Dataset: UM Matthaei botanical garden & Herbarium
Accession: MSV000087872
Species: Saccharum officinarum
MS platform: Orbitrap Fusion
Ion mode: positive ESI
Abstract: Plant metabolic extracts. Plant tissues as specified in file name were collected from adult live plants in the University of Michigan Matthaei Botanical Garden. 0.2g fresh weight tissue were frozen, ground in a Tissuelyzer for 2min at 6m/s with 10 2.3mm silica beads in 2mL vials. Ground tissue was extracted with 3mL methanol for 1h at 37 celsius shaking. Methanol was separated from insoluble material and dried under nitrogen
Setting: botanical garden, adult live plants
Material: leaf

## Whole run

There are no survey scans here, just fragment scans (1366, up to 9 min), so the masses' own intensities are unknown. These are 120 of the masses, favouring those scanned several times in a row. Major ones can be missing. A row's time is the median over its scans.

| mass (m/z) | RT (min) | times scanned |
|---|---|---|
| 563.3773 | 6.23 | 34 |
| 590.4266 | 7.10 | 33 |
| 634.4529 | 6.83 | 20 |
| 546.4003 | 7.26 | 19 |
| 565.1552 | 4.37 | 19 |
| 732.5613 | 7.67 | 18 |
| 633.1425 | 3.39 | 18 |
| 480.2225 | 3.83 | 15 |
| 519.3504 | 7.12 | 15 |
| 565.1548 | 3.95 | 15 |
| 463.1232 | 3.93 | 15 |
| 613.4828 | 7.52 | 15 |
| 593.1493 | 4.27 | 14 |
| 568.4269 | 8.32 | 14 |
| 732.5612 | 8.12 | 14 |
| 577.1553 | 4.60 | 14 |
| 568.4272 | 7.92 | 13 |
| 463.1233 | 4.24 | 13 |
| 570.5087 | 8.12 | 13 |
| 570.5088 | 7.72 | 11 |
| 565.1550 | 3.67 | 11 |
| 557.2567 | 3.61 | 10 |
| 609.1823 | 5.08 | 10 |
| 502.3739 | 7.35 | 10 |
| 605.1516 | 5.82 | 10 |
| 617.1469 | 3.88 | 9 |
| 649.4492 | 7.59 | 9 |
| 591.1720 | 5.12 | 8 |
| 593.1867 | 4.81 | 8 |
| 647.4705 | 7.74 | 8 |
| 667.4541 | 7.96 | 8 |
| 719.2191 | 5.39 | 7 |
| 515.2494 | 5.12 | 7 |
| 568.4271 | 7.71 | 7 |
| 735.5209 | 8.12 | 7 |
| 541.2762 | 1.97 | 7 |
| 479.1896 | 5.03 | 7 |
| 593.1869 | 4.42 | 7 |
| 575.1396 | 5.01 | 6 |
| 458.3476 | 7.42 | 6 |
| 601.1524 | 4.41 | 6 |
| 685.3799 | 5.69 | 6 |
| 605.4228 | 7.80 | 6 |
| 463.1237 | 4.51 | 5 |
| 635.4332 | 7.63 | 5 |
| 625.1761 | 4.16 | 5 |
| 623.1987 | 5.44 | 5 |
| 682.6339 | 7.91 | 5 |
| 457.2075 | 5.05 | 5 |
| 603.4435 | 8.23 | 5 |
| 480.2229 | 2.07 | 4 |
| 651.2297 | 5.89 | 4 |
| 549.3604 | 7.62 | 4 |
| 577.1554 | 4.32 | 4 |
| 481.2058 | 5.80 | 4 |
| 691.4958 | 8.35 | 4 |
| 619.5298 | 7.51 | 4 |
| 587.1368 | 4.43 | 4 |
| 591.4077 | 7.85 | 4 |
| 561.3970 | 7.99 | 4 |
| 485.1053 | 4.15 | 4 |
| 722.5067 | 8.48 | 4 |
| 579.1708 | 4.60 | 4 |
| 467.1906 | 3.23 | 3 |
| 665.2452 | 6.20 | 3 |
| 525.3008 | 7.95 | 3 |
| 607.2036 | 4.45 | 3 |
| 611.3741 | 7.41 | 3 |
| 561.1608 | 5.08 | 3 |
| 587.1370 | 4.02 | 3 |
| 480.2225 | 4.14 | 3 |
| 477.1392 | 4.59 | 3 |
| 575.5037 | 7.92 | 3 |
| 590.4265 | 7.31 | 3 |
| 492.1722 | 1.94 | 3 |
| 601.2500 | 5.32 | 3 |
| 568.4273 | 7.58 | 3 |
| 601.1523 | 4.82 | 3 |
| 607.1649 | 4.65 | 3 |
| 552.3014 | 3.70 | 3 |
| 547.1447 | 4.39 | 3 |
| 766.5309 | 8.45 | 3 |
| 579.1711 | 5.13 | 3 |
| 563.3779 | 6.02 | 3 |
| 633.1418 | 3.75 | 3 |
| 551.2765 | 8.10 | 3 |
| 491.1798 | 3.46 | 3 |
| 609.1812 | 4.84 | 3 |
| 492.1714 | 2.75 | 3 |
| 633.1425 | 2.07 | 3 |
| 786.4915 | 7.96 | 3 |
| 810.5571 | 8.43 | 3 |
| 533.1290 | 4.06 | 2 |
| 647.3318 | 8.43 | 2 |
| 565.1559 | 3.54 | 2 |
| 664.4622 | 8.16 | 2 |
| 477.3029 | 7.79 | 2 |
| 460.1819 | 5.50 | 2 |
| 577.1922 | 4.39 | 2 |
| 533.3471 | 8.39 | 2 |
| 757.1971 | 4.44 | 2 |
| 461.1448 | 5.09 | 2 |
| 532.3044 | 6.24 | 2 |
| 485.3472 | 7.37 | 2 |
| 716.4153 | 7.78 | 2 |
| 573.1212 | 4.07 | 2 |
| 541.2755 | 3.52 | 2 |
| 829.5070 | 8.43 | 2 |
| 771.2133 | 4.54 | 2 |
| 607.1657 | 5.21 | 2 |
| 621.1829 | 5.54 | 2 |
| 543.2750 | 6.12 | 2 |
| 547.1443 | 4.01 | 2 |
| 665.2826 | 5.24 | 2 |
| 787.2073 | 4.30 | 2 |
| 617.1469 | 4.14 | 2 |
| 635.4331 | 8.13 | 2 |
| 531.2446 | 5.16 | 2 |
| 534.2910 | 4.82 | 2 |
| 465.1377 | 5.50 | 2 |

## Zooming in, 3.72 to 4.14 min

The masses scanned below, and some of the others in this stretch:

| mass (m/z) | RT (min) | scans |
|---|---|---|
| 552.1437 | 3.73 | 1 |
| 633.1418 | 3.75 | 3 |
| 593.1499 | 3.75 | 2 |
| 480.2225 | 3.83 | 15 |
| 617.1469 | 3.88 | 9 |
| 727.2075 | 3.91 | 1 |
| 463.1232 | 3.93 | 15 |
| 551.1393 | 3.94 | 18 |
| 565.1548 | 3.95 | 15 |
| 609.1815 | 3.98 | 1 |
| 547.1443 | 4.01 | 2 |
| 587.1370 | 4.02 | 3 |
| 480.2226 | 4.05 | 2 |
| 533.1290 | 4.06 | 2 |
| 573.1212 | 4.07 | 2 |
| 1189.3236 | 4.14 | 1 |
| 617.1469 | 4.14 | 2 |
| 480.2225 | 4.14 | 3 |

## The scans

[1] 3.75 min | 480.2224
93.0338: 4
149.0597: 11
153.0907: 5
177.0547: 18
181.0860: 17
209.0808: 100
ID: Likely formula C24H30O9 ([M+NH4]+, ion C24H34NO9+). (p = 0.96).
Assigned peaks:
- 209.0808 C11H13O4+
- 181.0860 C10H13O3+
- 177.0547 C10H9O3+
- 153.0907 C9H13O2+
- 149.0597 C9H9O2+
- 93.0338 C6H5O+

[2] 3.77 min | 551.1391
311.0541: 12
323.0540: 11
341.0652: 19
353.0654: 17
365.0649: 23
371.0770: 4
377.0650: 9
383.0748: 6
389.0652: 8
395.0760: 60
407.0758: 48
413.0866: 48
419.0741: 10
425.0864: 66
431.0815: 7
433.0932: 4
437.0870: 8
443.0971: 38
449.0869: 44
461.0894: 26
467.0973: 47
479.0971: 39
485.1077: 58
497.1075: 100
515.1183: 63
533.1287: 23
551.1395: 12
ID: Likely formula C25H26O14 ([M+H]+, ion C25H27O14+). (p = 0.99). Class: Flavonoids.
Assigned peaks:
- 551.1395 C25H27O14+ (precursor)
- 533.1287 C25H25O13+ (loss of H2O)
- 515.1183 C25H23O12+ (loss of 2 H2O)
- 497.1075 C25H21O11+ (loss of 3 H2O)
- 485.1077 C24H21O11+
- 479.0971 C25H19O10+
- 467.0973 C24H19O10+
- 461.0894 C25H17O9+
- 449.0869 C24H17O9+
- 443.0971 C22H19O10+
- 437.0870 C23H17O9+
- 431.0815 C17H19O13+
- 425.0864 C22H17O9+
- 413.0866 C21H17O9+
- 407.0758 C22H15O8+
- 389.0652 C22H13O7+
- 383.0748 C20H15O8+
- 371.0770 C19H15O8+
- 353.0654 C19H13O7+
- 341.0652 C18H13O7+
- 323.0540 C18H11O6+
- 311.0541 C17H11O6+
Chance of each structure for C25H26O14 [M+H]+:
- 6,8-Di-C-arabionopyranosylluteolin, O=c1cc(-c2ccc(O)c(O)c2)oc2c(C3OCC(O)C(O)C3O)c(O)c(C3OCC(O)C(O)C3O)c(O)c12 (20%)
- other (80%)

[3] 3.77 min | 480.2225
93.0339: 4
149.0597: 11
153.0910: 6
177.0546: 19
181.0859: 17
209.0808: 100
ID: Likely formula C24H30O9 ([M+NH4]+, ion C24H34NO9+). (p = 0.96).
Assigned peaks:
- 209.0808 C11H13O4+
- 181.0859 C10H13O3+
- 177.0546 C10H9O3+
- 153.0910 C9H13O2+
- 149.0597 C9H9O2+

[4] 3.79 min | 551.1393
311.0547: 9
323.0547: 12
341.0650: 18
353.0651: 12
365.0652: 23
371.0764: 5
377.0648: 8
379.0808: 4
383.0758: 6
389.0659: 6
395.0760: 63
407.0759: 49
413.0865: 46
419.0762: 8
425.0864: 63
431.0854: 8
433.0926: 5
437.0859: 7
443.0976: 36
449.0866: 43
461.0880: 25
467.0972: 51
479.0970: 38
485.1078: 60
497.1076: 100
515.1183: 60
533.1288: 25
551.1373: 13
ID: Likely formula C25H26O14 ([M+H]+, ion C25H27O14+). (p = 0.99).
Assigned peaks:
- 551.1373 C25H27O14+ (precursor)
- 533.1288 C25H25O13+ (loss of H2O)
- 515.1183 C25H23O12+ (loss of 2 H2O)
- 497.1076 C25H21O11+ (loss of 3 H2O)
- 485.1078 C24H21O11+
- 479.0970 C25H19O10+
- 467.0972 C24H19O10+
- 461.0880 C25H17O9+
- 449.0866 C24H17O9+
- 443.0976 C22H19O10+
- 437.0859 C23H17O9+
- 433.0926 C24H17O8+
- 425.0864 C22H17O9+
- 419.0762 C23H15O8+
- 413.0865 C21H17O9+
- 407.0759 C22H15O8+
- 389.0659 C22H13O7+
- 383.0758 C20H15O8+
- 371.0764 C19H15O8+
- 353.0651 C19H13O7+
- 341.0650 C18H13O7+
- 323.0547 C18H11O6+
- 311.0547 C17H11O6+
Chance of each structure for C25H26O14 [M+H]+:
- 6,8-Di-C-arabionopyranosylluteolin, O=c1cc(-c2ccc(O)c(O)c2)oc2c(C3OCC(O)C(O)C3O)c(O)c(C3OCC(O)C(O)C3O)c(O)c12 (20%)
- other (80%)

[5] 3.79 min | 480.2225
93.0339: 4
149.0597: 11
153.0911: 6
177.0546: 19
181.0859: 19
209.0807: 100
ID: Likely formula C24H30O9 ([M+NH4]+, ion C24H34NO9+). (p = 0.96).
Assigned peaks:
- 209.0807 C11H13O4+
- 181.0859 C10H13O3+
- 177.0546 C10H9O3+
- 153.0911 C9H13O2+
- 149.0597 C9H9O2+

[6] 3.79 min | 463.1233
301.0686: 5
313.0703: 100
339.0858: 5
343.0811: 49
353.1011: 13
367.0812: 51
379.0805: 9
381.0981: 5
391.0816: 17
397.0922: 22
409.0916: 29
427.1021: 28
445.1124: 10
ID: The ion is C22H23O11+. (p = 1.00). Class: Flavonoids.
Assigned peaks:
- 445.1124 C22H21O10+ (loss of H2O)
- 427.1021 C22H19O9+ (loss of 2 H2O)
- 409.0916 C22H17O8+ (loss of 3 H2O)
- 397.0922 C21H17O8+
- 391.0816 C22H15O7+
- 381.0981 C21H17O7+
- 379.0805 C21H15O7+
- 367.0812 C20H15O7+
- 353.1011 C20H17O6+
- 343.0811 C18H15O7+
- 339.0858 C19H15O6+
- 313.0703 C17H13O6+

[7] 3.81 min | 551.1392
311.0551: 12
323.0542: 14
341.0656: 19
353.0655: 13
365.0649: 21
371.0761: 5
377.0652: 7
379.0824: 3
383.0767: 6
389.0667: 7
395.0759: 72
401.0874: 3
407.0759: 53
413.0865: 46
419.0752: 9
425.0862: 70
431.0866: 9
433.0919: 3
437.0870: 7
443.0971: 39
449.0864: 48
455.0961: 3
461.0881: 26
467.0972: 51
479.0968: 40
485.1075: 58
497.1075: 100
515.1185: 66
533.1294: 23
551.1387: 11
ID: Likely formula C25H26O14 ([M+H]+, ion C25H27O14+). (p = 0.99). Class: Flavonoids.
Assigned peaks:
- 551.1387 C25H27O14+ (precursor)
- 533.1294 C25H25O13+ (loss of H2O)
- 515.1185 C25H23O12+ (loss of 2 H2O)
- 497.1075 C25H21O11+ (loss of 3 H2O)
- 485.1075 C24H21O11+
- 479.0968 C25H19O10+
- 467.0972 C24H19O10+
- 461.0881 C25H17O9+
- 449.0864 C24H17O9+
- 443.0971 C22H19O10+
- 437.0870 C23H17O9+
- 425.0862 C22H17O9+
- 419.0752 C23H15O8+
- 413.0865 C21H17O9+
- 407.0759 C22H15O8+
- 389.0667 C22H13O7+
- 383.0767 C20H15O8+
- 371.0761 C19H15O8+
- 353.0655 C19H13O7+
- 341.0656 C18H13O7+
- 323.0542 C18H11O6+
- 311.0551 C17H11O6+
Chance of each structure for C25H26O14 [M+H]+:
- 6,8-Di-C-arabionopyranosylluteolin, O=c1cc(-c2ccc(O)c(O)c2)oc2c(C3OCC(O)C(O)C3O)c(O)c(C3OCC(O)C(O)C3O)c(O)c12 (20%)
- other (80%)

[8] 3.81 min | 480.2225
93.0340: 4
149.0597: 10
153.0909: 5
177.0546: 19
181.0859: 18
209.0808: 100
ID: Likely formula C24H30O9 ([M+NH4]+, ion C24H34NO9+). (p = 0.96).
Assigned peaks:
- 209.0808 C11H13O4+
- 181.0859 C10H13O3+
- 177.0546 C10H9O3+
- 153.0909 C9H13O2+
- 149.0597 C9H9O2+
- 93.0340 C6H5O+

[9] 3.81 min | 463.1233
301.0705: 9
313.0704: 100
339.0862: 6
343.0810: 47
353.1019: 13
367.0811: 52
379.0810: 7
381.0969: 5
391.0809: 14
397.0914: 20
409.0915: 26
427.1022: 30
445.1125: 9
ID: The ion is C22H23O11+. (p = 1.00). Class: Flavonoids.
Assigned peaks:
- 445.1125 C22H21O10+ (loss of H2O)
- 427.1022 C22H19O9+ (loss of 2 H2O)
- 409.0915 C22H17O8+ (loss of 3 H2O)
- 397.0914 C21H17O8+
- 391.0809 C22H15O7+
- 381.0969 C21H17O7+
- 379.0810 C21H15O7+
- 367.0811 C20H15O7+
- 353.1019 C20H17O6+
- 343.0810 C18H15O7+
- 339.0862 C19H15O6+
- 313.0704 C17H13O6+
- 301.0705 C16H13O6+

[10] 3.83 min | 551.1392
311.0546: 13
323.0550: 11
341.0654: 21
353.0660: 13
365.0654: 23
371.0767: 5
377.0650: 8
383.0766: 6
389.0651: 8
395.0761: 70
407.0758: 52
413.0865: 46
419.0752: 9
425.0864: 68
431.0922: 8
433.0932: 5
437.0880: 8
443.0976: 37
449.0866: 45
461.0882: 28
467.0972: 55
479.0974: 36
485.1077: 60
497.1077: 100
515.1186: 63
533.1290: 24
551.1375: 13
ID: Likely formula C25H26O14 ([M+H]+, ion C25H27O14+). (p = 0.99). Class: Flavonoids.
Assigned peaks:
- 551.1375 C25H27O14+ (precursor)
- 533.1290 C25H25O13+ (loss of H2O)
- 515.1186 C25H23O12+ (loss of 2 H2O)
- 497.1077 C25H21O11+ (loss of 3 H2O)
- 485.1077 C24H21O11+
- 479.0974 C25H19O10+
- 467.0972 C24H19O10+
- 461.0882 C25H17O9+
- 449.0866 C24H17O9+
- 443.0976 C22H19O10+
- 437.0880 C23H17O9+
- 433.0932 C24H17O8+
- 425.0864 C22H17O9+
- 419.0752 C23H15O8+
- 413.0865 C21H17O9+
- 407.0758 C22H15O8+
- 389.0651 C22H13O7+
- 383.0766 C20H15O8+
- 371.0767 C19H15O8+
- 353.0660 C19H13O7+
- 341.0654 C18H13O7+
- 323.0550 C18H11O6+
- 311.0546 C17H11O6+
Chance of each structure for C25H26O14 [M+H]+:
- 6,8-Di-C-arabionopyranosylluteolin, O=c1cc(-c2ccc(O)c(O)c2)oc2c(C3OCC(O)C(O)C3O)c(O)c(C3OCC(O)C(O)C3O)c(O)c12 (20%)
- other (80%)

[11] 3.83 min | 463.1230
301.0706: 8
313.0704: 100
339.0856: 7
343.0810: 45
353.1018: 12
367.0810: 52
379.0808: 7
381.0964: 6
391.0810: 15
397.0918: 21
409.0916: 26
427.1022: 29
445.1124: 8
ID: The ion is C22H23O11+. (p = 1.00). Class: Flavonoids.
Assigned peaks:
- 445.1124 C22H21O10+ (loss of H2O)
- 427.1022 C22H19O9+ (loss of 2 H2O)
- 409.0916 C22H17O8+ (loss of 3 H2O)
- 397.0918 C21H17O8+
- 391.0810 C22H15O7+
- 381.0964 C21H17O7+
- 379.0808 C21H15O7+
- 367.0810 C20H15O7+
- 353.1018 C20H17O6+
- 343.0810 C18H15O7+
- 339.0856 C19H15O6+
- 313.0704 C17H13O6+
- 301.0706 C16H13O6+

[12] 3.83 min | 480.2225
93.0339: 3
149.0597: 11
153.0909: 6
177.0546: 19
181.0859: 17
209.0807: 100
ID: Likely formula C24H30O9 ([M+NH4]+, ion C24H34NO9+). (p = 0.96).
Assigned peaks:
- 209.0807 C11H13O4+
- 181.0859 C10H13O3+
- 177.0546 C10H9O3+
- 153.0909 C9H13O2+
- 149.0597 C9H9O2+

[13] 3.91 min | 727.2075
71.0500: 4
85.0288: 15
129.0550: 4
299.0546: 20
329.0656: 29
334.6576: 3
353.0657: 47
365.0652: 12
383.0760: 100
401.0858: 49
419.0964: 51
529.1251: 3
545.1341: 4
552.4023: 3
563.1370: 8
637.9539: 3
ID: Likely formula C32H38O19 ([M+H]+, ion C32H39O19+). (p = 0.98). Class: Flavonoids.
Assigned peaks:
- 419.0964 C20H19O10+
- 401.0858 C20H17O9+
- 383.0760 C20H15O8+
- 365.0652 C20H13O7+
- 353.0657 C19H13O7+
- 329.0656 C17H13O7+
- 299.0546 C16H11O6+
- 129.0550 C6H9O3+
- 85.0288 C4H5O2+
- 71.0500 C4H7O+
Chance of each structure for C32H38O19 [M+H]+:
- CC1OC(OC2C(Oc3cc4oc(-c5ccc(O)c(O)c5)cc(=O)c4c(O)c3C3OCC(O)C(O)C3O)OC(CO)C(O)C2O)C(O)C(O)C1O (in silico) (12%)
- other (88%)

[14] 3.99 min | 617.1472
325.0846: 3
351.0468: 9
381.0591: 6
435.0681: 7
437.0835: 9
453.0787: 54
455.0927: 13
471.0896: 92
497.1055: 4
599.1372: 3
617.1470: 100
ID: Likely 2''-O-rhamnosylisoorietin, CC1OC(OC2C(c3c(O)cc4oc(-c5ccc(O)c(O)c5)cc(=O)c4c3O)OC(CO)C(O)C2O)C(O)C(O)C1O or a close isomer (C27H30O15, [M+Na]+). (p = 0.88).
Assigned peaks:
- 617.1470 C27H30NaO15+ (precursor)
- 497.1055 C23H22NaO11+
- 471.0896 C21H20NaO11+
- 453.0787 C21H18NaO10+
- 437.0835 C21H18NaO9+
- 435.0681 C21H16NaO9+
- 351.0468 C17H12NaO7+
Chance of each structure for C27H30O15 [M+Na]+:
- 2''-O-rhamnosylisoorietin, CC1OC(OC2C(c3c(O)cc4oc(-c5ccc(O)c(O)c5)cc(=O)c4c3O)OC(CO)C(O)C2O)C(O)C(O)C1O (26%)
- Orientin 2''-O-rhamnoside, CC1OC(OC2C(c3c(O)cc(O)c4c(=O)cc(-c5ccc(O)c(O)c5)oc34)OC(CO)C(O)C2O)C(O)C(O)C1O (6%)
- CC1OC(OC2C(c3c(O)cc(O)c4c(=O)c(O)c(-c5ccc(O)cc5)oc34)OC(CO)C(O)C2O)C(O)C(O)C1O (3%)
- other (65%)

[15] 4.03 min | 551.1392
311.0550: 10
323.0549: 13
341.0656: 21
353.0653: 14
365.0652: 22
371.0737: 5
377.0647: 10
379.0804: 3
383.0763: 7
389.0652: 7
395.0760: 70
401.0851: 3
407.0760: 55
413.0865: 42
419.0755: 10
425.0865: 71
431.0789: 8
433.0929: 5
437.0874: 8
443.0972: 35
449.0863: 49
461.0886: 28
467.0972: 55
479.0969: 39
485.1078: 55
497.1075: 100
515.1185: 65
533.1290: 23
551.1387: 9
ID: Likely formula C25H26O14 ([M+H]+, ion C25H27O14+). (p = 0.99). Class: Flavonoids.
Assigned peaks:
- 551.1387 C25H27O14+ (precursor)
- 533.1290 C25H25O13+ (loss of H2O)
- 515.1185 C25H23O12+ (loss of 2 H2O)
- 497.1075 C25H21O11+ (loss of 3 H2O)
- 485.1078 C24H21O11+
- 479.0969 C25H19O10+
- 467.0972 C24H19O10+
- 461.0886 C25H17O9+
- 449.0863 C24H17O9+
- 443.0972 C22H19O10+
- 437.0874 C23H17O9+
- 433.0929 C24H17O8+
- 425.0865 C22H17O9+
- 419.0755 C23H15O8+
- 413.0865 C21H17O9+
- 407.0760 C22H15O8+
- 389.0652 C22H13O7+
- 383.0763 C20H15O8+
- 353.0653 C19H13O7+
- 341.0656 C18H13O7+
- 323.0549 C18H11O6+
- 311.0550 C17H11O6+
Chance of each structure for C25H26O14 [M+H]+:
- 6,8-Di-C-arabionopyranosylluteolin, O=c1cc(-c2ccc(O)c(O)c2)oc2c(C3OCC(O)C(O)C3O)c(O)c(C3OCC(O)C(O)C3O)c(O)c12 (20%)
- other (80%)

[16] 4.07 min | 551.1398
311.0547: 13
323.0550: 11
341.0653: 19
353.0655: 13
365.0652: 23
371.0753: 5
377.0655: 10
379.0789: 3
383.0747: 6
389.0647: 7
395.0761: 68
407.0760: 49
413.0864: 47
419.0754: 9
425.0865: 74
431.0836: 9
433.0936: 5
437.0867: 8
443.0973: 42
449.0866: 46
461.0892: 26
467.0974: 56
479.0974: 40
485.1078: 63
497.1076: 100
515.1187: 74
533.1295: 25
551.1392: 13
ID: Likely formula C25H26O14 ([M+H]+, ion C25H27O14+). (p = 0.99). Class: Flavonoids.
Assigned peaks:
- 551.1392 C25H27O14+ (precursor)
- 533.1295 C25H25O13+ (loss of H2O)
- 515.1187 C25H23O12+ (loss of 2 H2O)
- 497.1076 C25H21O11+ (loss of 3 H2O)
- 485.1078 C24H21O11+
- 479.0974 C25H19O10+
- 467.0974 C24H19O10+
- 461.0892 C25H17O9+
- 449.0866 C24H17O9+
- 443.0973 C22H19O10+
- 437.0867 C23H17O9+
- 433.0936 C24H17O8+
- 431.0836 C17H19O13+
- 425.0865 C22H17O9+
- 419.0754 C23H15O8+
- 413.0864 C21H17O9+
- 407.0760 C22H15O8+
- 389.0647 C22H13O7+
- 383.0747 C20H15O8+
- 371.0753 C19H15O8+
- 353.0655 C19H13O7+
- 341.0653 C18H13O7+
- 323.0550 C18H11O6+
- 311.0547 C17H11O6+
Chance of each structure for C25H26O14 [M+H]+:
- 6,8-Di-C-arabionopyranosylluteolin, O=c1cc(-c2ccc(O)c(O)c2)oc2c(C3OCC(O)C(O)C3O)c(O)c(C3OCC(O)C(O)C3O)c(O)c12 (20%)
- other (80%)

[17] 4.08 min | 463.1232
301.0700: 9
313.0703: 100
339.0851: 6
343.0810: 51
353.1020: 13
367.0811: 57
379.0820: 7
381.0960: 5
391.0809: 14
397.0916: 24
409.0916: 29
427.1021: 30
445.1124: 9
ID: The ion is C22H23O11+. (p = 1.00). Class: Flavonoids.
Assigned peaks:
- 445.1124 C22H21O10+ (loss of H2O)
- 427.1021 C22H19O9+ (loss of 2 H2O)
- 409.0916 C22H17O8+ (loss of 3 H2O)
- 397.0916 C21H17O8+
- 391.0809 C22H15O7+
- 381.0960 C21H17O7+
- 379.0820 C21H15O7+
- 367.0811 C20H15O7+
- 353.1020 C20H17O6+
- 343.0810 C18H15O7+
- 339.0851 C19H15O6+
- 313.0703 C17H13O6+
- 301.0700 C16H13O6+

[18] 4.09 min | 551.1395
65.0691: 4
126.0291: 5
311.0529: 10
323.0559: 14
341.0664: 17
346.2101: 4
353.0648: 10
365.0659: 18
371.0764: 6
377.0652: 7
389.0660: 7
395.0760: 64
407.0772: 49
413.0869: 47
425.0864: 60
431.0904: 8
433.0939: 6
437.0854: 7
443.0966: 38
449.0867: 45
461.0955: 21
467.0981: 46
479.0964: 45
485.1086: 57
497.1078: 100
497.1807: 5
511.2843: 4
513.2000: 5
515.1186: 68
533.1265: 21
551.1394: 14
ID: Likely formula C25H26O14 ([M+H]+, ion C25H27O14+). (p = 0.99). Class: Flavonoids.
Assigned peaks:
- 551.1394 C25H27O14+ (precursor)
- 515.1186 C25H23O12+ (loss of 2 H2O)
- 497.1078 C25H21O11+ (loss of 3 H2O)
- 485.1086 C24H21O11+
- 479.0964 C25H19O10+
- 467.0981 C24H19O10+
- 461.0955 C18H21O14+ (loss of C7H6)
- 449.0867 C24H17O9+
- 443.0966 C22H19O10+
- 437.0854 C23H17O9+
- 433.0939 C24H17O8+
- 425.0864 C22H17O9+
- 413.0869 C21H17O9+
- 407.0772 C22H15O8+
- 389.0660 C22H13O7+
- 371.0764 C19H15O8+
- 353.0648 C19H13O7+
- 341.0664 C18H13O7+
- 323.0559 C18H11O6+
Chance of each structure for C25H26O14 [M+H]+:
- 6,8-Di-C-arabionopyranosylluteolin, O=c1cc(-c2ccc(O)c(O)c2)oc2c(C3OCC(O)C(O)C3O)c(O)c(C3OCC(O)C(O)C3O)c(O)c12 (20%)
- other (80%)

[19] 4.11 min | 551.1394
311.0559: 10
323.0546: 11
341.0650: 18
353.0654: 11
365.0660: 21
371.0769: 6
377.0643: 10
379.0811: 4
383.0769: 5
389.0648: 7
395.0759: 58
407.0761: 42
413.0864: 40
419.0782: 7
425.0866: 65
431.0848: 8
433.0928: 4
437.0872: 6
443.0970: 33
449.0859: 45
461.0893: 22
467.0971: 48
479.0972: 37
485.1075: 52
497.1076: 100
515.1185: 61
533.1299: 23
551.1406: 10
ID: Likely formula C25H26O14 ([M+H]+, ion C25H27O14+). (p = 0.99). Class: Flavonoids.
Assigned peaks:
- 551.1406 C25H27O14+ (precursor)
- 533.1299 C25H25O13+ (loss of H2O)
- 515.1185 C25H23O12+ (loss of 2 H2O)
- 497.1076 C25H21O11+ (loss of 3 H2O)
- 485.1075 C24H21O11+
- 479.0972 C25H19O10+
- 467.0971 C24H19O10+
- 461.0893 C25H17O9+
- 449.0859 C24H17O9+
- 443.0970 C22H19O10+
- 437.0872 C23H17O9+
- 433.0928 C24H17O8+
- 425.0866 C22H17O9+
- 419.0782 C23H15O8+
- 413.0864 C21H17O9+
- 407.0761 C22H15O8+
- 389.0648 C22H13O7+
- 383.0769 C20H15O8+
- 371.0769 C19H15O8+
- 353.0654 C19H13O7+
- 341.0650 C18H13O7+
- 323.0546 C18H11O6+
- 311.0559 C17H11O6+
Chance of each structure for C25H26O14 [M+H]+:
- 6,8-Di-C-arabionopyranosylluteolin, O=c1cc(-c2ccc(O)c(O)c2)oc2c(C3OCC(O)C(O)C3O)c(O)c(C3OCC(O)C(O)C3O)c(O)c12 (20%)
- other (80%)

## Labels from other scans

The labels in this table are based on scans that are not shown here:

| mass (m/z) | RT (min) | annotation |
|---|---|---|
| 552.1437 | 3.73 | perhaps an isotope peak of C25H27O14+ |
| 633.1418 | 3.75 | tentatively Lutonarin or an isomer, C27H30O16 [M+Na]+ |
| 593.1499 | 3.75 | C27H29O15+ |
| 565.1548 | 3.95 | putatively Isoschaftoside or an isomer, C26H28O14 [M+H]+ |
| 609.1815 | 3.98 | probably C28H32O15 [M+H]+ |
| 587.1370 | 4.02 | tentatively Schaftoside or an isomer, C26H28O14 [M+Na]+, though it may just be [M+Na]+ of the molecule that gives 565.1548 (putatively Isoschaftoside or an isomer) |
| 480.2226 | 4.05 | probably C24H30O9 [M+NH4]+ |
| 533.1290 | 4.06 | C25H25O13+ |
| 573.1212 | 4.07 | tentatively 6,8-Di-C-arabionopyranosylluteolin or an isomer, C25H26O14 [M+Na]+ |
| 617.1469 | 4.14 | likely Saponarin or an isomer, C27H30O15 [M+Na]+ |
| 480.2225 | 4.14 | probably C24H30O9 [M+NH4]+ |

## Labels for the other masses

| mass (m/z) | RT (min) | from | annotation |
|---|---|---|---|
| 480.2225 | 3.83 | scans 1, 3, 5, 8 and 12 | probably C24H30O9 [M+NH4]+ |
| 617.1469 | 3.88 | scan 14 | likely 2''-O-rhamnosylisoorietin or an isomer, C27H30O15 [M+Na]+ |
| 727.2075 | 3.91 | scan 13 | probably C32H38O19 [M+H]+ |
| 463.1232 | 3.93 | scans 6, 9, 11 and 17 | C22H23O11+ |
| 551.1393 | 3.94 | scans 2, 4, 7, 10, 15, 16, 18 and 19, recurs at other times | probably C25H26O14 [M+H]+ (perhaps background, or a peak's tail) |
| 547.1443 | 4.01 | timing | probably [M+H-H2O]+ of the molecule that gives 565.1548 (putatively Isoschaftoside or an isomer) |
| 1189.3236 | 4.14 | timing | probably [2M+H]+ of the molecule that gives 617.1469 (likely Saponarin or an isomer) |

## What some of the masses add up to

- At 3.95 min, 2 masses probably come from one molecule, putatively Isoschaftoside or an isomer (C26H28O14): 565.1548 [M+H]+ and 547.1443 [M+H-H2O]+.
- At 4.14 min, 2 masses probably come from one molecule, likely Saponarin or an isomer (C27H30O15): 617.1469 [M+Na]+ and 1189.3236 [2M+H]+.